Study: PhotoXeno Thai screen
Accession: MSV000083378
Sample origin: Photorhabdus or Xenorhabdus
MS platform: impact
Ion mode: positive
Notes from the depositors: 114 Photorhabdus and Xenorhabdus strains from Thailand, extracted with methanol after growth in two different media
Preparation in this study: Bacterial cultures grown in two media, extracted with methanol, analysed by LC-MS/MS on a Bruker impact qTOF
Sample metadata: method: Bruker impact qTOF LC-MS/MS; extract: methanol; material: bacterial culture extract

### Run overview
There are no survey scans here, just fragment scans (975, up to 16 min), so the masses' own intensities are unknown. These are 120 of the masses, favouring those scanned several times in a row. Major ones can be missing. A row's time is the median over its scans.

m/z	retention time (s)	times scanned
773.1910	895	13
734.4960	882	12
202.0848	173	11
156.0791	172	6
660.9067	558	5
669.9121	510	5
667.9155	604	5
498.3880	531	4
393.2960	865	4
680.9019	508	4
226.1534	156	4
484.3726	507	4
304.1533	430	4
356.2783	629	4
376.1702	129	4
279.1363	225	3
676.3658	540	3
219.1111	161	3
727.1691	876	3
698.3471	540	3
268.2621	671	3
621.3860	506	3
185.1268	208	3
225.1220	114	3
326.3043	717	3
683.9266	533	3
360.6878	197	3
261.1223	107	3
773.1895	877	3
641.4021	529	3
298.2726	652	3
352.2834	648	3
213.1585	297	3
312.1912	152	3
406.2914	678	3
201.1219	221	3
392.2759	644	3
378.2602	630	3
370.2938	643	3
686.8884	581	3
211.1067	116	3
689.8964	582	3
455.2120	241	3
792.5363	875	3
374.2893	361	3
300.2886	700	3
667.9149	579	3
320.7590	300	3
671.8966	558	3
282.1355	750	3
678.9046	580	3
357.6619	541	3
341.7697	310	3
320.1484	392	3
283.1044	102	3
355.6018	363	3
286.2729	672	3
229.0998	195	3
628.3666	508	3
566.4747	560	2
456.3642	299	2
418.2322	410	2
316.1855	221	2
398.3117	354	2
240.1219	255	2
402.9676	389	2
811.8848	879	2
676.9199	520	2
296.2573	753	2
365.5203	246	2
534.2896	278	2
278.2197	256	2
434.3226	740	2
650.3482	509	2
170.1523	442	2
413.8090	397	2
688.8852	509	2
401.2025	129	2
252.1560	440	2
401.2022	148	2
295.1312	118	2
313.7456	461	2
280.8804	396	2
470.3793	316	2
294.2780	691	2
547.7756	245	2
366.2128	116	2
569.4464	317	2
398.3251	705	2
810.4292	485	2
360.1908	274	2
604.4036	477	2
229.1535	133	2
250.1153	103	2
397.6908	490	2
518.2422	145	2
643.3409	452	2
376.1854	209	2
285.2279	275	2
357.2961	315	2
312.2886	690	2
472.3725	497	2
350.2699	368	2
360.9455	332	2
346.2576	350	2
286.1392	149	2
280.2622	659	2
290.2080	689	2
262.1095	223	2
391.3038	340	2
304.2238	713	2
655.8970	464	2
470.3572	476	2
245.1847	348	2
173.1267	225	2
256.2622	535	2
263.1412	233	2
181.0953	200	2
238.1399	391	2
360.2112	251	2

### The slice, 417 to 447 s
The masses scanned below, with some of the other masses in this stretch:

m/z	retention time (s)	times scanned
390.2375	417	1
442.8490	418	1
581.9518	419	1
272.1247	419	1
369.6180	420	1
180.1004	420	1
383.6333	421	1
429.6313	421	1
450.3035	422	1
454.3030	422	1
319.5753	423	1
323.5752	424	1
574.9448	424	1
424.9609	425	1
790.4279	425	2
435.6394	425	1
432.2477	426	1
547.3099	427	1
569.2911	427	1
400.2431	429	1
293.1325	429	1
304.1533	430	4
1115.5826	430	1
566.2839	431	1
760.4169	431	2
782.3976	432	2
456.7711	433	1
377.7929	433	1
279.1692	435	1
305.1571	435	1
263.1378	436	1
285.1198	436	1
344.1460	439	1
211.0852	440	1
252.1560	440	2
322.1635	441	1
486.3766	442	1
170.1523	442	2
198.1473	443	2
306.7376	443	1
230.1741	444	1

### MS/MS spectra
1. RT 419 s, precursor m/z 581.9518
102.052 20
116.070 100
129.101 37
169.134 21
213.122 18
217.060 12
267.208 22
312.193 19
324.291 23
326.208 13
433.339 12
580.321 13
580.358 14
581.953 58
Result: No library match. No confident formula. By mass alone: 116.070 C5H10NO2+.

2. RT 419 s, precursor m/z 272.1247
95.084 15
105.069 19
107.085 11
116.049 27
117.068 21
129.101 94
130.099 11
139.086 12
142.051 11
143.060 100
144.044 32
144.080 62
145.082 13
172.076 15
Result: Tentative composition C16H18NO3+. This scan alone may not settle the call. Some main peaks are unassigned, so the spectrum may be mixed.

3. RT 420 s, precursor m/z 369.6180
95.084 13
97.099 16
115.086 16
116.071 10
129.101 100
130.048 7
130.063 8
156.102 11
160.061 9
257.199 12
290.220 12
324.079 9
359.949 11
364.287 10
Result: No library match. No confident formula. By mass alone: 116.071 C5H10NO2+, 115.086 C5H11N2O+, 97.099 C7H13+.

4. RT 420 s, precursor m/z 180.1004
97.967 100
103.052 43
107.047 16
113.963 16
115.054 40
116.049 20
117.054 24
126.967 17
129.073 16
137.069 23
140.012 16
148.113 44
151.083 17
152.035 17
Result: Tentative composition C10H14NO2+. Some main peaks are unassigned, so the spectrum may be mixed.

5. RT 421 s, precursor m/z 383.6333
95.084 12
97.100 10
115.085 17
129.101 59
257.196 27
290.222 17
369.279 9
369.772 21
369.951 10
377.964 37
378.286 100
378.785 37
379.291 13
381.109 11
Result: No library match. No confident formula. By mass alone: 115.085 C5H11N2O+, 97.100 C7H13+.

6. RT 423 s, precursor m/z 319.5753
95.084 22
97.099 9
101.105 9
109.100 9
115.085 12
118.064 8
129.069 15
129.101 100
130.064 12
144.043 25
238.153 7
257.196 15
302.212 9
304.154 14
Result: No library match. No confident formula. By mass alone: 115.085 C5H11N2O+, 101.105 C5H13N2+, 97.099 C7H13+.

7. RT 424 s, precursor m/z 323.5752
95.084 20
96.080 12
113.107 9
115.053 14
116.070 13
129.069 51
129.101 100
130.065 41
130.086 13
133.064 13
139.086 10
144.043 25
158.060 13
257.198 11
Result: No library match. No confident formula. By mass alone: 116.070 C5H10NO2+, 113.107 C6H13N2+.

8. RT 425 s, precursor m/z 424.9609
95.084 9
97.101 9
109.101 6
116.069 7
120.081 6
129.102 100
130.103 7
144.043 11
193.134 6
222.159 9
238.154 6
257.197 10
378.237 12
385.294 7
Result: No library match. No confident formula. By mass alone: 116.069 C5H10NO2+, 97.101 C7H13+.

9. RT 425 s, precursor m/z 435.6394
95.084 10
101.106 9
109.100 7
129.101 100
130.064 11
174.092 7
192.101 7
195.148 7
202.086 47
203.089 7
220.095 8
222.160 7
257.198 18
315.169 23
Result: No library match. No confident formula. By mass alone: 101.106 C5H13N2+.

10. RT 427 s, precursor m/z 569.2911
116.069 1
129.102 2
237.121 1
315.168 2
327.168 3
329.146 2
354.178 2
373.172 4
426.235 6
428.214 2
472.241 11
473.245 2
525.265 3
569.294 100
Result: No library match. Candidate ion formulas, none certain: C30H41N4O7+, score 0.09. By mass alone: 116.069 C5H10NO2+.

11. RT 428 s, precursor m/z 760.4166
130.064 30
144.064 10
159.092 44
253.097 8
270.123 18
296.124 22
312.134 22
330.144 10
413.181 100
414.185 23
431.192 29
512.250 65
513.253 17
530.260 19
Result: Likely formula C37H57N7O10 ([M+H]+, ion C37H58N7O10+).
Fragment ions:
- m/z 130.064 C9H8N+
- m/z 144.064 C6H10NO3+
- m/z 159.092 C10H11N2+

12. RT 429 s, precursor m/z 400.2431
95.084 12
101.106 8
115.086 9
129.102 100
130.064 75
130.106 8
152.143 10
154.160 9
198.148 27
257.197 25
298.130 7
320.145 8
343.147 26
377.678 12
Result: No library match. No confident formula. By mass alone: 154.160 C10H20N+, 152.143 C10H18N+, 115.086 C5H11N2O+, 101.106 C5H13N2+.

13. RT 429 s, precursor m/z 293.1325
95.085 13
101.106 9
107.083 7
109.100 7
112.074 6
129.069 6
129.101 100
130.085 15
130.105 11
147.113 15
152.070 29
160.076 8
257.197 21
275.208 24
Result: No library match. Candidate ion formulas, none certain: C11H21N2O7+, score 0.18; C12H17N6O3+, score 0.08. By mass alone: 101.106 C5H13N2+.

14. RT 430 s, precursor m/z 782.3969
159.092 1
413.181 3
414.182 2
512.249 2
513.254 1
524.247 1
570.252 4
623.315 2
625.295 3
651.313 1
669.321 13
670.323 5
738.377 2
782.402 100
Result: Comes out with scan 11, and the two masses fit one molecule, C37H57N7O10, as [M+H]+ there and [M+Na]+ here. The ion is then C37H57N7NaO10+.
Fragment ions:
- m/z 159.092 C10H11N2+
- m/z 782.402 C37H57N7NaO10+ (precursor)

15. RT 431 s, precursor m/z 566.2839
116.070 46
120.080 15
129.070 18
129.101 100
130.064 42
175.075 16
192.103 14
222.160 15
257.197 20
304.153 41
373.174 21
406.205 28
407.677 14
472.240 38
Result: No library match. No confident formula. By mass alone: 116.070 C5H10NO2+.

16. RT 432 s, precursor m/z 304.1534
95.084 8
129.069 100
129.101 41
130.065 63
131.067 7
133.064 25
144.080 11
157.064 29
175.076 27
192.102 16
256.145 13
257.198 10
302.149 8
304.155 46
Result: Likely formula C17H21NO4 ([M+H]+, ion C17H22NO4+).
Fragment ions:
- m/z 95.084 C7H11+
- m/z 129.069 C10H9+
- m/z 130.065 C9H8N+
- m/z 133.064 C9H9O+
- m/z 144.080 C10H10N+
- m/z 157.064 C11H9O+
- m/z 175.076 C11H11O2+
- m/z 192.102 C11H14NO2+

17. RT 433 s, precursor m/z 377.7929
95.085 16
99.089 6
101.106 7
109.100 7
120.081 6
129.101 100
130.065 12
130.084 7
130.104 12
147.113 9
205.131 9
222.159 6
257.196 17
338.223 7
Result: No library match. No confident formula. By mass alone: 120.081 C8H10N+, 101.106 C5H13N2+.

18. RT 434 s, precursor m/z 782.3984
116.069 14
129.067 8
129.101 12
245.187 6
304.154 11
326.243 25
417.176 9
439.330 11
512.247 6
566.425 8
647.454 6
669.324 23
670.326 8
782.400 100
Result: Comes out with scan 11, and together they fit one molecule, C37H57N7O10, as [M+H]+ there and [M+Na]+ here. Going by this scan only: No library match. No confident formula. By mass alone: 116.069 C5H10NO2+.

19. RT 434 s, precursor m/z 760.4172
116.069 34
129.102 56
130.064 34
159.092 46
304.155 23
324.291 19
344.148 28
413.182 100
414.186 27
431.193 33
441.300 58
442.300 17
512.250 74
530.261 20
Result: Likely formula C37H57N7O10 ([M+H]+, ion C37H58N7O10+). This scan alone may not settle the call.
Fragment ions:
- m/z 116.069 C5H10NO2+
- m/z 130.064 C9H8N+
- m/z 159.092 C10H11N2+
- m/z 324.291 C20H38NO2+
- m/z 530.261 C26H36N5O7+

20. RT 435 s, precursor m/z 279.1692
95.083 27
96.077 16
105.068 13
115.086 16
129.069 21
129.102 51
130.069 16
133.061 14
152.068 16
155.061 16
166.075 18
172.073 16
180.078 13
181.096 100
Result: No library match. Candidate ion formulas, none certain: C15H23N2O3+, score 0.42. By mass alone: 115.086 C5H11N2O+.

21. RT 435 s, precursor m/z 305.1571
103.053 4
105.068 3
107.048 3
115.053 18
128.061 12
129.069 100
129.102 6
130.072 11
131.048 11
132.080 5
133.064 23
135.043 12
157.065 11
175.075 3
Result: Tentative composition C17H22NO4+. The selected precursor is its M+1 isotope peak.

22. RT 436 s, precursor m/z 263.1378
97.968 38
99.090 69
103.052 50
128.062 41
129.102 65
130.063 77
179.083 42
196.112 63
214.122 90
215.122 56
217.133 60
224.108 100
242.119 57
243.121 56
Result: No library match. No confident formula. Mass differences fit CH2O2 to 217.133. By mass alone: 99.090 C5H11N2+.

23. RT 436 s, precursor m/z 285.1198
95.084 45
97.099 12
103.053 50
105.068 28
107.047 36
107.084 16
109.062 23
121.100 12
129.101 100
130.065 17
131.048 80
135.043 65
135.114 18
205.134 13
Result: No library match. Candidate ion formulas, none certain: C16H17N2O3+, score 0.25. By mass alone: 97.099 C7H13+.

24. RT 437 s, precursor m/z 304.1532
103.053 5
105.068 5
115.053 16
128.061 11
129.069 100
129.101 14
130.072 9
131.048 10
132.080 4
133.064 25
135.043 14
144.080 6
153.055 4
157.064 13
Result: Tentative composition C17H22NO4+. Another ion of the same compound would help confirm this.
Fragment ions:
- m/z 103.053 C8H7+
- m/z 105.068 C8H9+
- m/z 115.053 C9H7+
- m/z 129.069 C10H9+
- m/z 131.048 C9H7O+
- m/z 133.064 C9H9O+
- m/z 135.043 C8H7O2+
- m/z 144.080 C10H10N+
- m/z 157.064 C11H9O+

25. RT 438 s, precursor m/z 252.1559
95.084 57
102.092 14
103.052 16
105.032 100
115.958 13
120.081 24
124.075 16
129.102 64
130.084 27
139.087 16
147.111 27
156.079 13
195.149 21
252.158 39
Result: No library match. No confident formula.

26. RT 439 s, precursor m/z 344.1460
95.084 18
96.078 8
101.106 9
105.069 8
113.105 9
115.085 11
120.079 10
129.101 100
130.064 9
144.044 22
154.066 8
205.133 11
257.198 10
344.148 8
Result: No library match. No confident formula. By mass alone: 115.085 C5H11N2O+, 113.105 C6H13N2+, 101.106 C5H13N2+.

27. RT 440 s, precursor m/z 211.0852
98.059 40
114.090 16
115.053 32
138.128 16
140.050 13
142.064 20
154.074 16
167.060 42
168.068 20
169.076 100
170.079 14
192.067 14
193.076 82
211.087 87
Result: Likely 1-acetyl beta carboline, CC(=O)c1nccc2c1[nH]c1ccccc12 (C13H10N2O, [M+H]+).
Possible structures for C13H10N2O [M+H]+ (probability):
- 1-acetyl beta carboline, CC(=O)c1nccc2c1[nH]c1ccccc12 (89%)
- something else (11%)
Fragment ions:
- m/z 115.053 C9H7+ (C4H4N2O lost)
- m/z 140.050 C10H6N+ (C3H5NO lost)
- m/z 142.064 C10H8N+ (C3H3NO lost)
- m/z 167.060 C11H7N2+ (C2H4O lost)
- m/z 169.076 C11H9N2+ (C2H2O lost)
- m/z 193.076 C13H9N2+ (H2O lost)
- m/z 211.087 C13H11N2O+ (precursor)

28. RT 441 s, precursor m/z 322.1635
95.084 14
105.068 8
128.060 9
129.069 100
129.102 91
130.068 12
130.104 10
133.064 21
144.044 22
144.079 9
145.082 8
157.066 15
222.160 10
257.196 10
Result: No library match. No confident formula.

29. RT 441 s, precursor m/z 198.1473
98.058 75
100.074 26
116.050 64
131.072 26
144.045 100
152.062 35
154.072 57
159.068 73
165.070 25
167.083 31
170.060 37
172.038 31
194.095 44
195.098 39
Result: Tentative composition C11H20NO2+. Some main peaks are unassigned, so the spectrum may be mixed.

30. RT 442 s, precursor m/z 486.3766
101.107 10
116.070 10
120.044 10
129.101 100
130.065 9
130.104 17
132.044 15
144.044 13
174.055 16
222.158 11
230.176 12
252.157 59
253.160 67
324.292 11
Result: Tentative composition C27H52NO6+. This scan alone may not settle the call.
Fragment ions:
- m/z 116.070 C5H10NO2+
- m/z 120.044 C7H6NO+
- m/z 130.065 C9H8N+
- m/z 132.044 C8H6NO+
- m/z 144.044 C9H6NO+
- m/z 174.055 C10H8NO2+
- m/z 230.176 C12H24NO3+
- m/z 252.157 C14H22NO3+
- m/z 253.160 C18H21O+

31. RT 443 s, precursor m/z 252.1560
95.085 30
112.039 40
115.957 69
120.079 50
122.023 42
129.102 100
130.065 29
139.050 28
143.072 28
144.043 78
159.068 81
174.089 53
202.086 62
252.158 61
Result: Tentative composition C12H23NNaO3+. Another ion of the same compound would help confirm this. Some main peaks are unassigned, so the spectrum may be mixed.

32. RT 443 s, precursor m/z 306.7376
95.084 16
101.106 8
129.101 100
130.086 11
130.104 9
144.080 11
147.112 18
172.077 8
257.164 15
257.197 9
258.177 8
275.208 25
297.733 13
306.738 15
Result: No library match. No confident formula. By mass alone: 101.106 C5H13N2+.

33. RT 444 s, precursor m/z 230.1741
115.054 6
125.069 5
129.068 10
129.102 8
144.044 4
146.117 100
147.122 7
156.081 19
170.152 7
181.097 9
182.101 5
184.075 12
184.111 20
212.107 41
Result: Likely formula C12H23NO3 ([M+H]+, ion C12H24NO3+).
Fragment ions:
- m/z 115.054 C9H7+
- m/z 146.117 C7H16NO2+ (C5H8O lost)
- m/z 170.152 C10H20NO+ (C2H4O2 lost)

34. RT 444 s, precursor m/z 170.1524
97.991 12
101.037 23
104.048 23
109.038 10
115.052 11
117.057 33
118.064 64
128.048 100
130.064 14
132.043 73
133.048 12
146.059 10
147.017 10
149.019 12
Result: Tentative composition C10H20NO+. Some main peaks are unassigned, so the spectrum may be mixed.

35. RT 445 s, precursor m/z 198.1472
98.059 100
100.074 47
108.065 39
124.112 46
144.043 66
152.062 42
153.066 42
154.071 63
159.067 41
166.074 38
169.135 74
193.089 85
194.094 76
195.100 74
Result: Tentative composition C11H20NO2+. Some main peaks are unassigned, so the spectrum may be mixed.

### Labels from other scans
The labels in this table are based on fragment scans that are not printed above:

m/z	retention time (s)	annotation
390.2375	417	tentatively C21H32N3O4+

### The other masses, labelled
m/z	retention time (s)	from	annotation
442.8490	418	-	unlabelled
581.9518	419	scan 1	unlabelled
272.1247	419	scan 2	tentatively C16H18NO3+ (the spectrum may be mixed)
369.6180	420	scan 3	unlabelled
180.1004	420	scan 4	tentatively C10H14NO2+ (the spectrum may be mixed)
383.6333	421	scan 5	unlabelled
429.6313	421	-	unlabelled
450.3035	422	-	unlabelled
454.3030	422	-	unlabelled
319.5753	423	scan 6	unlabelled
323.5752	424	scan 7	unlabelled
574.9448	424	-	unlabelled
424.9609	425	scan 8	unlabelled
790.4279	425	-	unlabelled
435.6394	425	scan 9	unlabelled
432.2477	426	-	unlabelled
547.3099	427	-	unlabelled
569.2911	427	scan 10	unlabelled
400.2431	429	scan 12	unlabelled
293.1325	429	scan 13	unlabelled
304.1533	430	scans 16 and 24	probably C17H21NO4 [M+H]+
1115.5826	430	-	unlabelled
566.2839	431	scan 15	unlabelled
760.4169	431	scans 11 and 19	probably C37H57N7O10 [M+H]+
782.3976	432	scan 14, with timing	probably [M+Na]+ of the molecule that gives 760.4169 (C37H57N7O10)
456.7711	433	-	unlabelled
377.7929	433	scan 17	unlabelled
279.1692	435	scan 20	unlabelled
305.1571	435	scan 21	perhaps an isotope peak of C17H22NO4+
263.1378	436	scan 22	unlabelled
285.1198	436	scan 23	unlabelled
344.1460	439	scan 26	unlabelled
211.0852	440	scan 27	likely 1-acetyl beta carboline, C13H10N2O [M+H]+
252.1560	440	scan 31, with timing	probably [M+Na]+ of the molecule that gives 230.1741 (C12H23NO3)
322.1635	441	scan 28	unlabelled
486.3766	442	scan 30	tentatively C27H52NO6+
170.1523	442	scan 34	tentatively C10H20NO+ (the spectrum may be mixed)
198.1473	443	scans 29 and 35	tentatively C11H20NO2+ (the spectrum may be mixed)
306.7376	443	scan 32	unlabelled
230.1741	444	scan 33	probably C12H23NO3 [M+H]+

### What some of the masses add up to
- At 431 s, 2 masses probably come from one molecule, C37H57N7O10: 760.4169 [M+H]+ and 782.3976 [M+Na]+.
- At 444 s, 2 masses probably come from one molecule, C12H23NO3: 230.1741 [M+H]+ and 252.1560 [M+Na]+.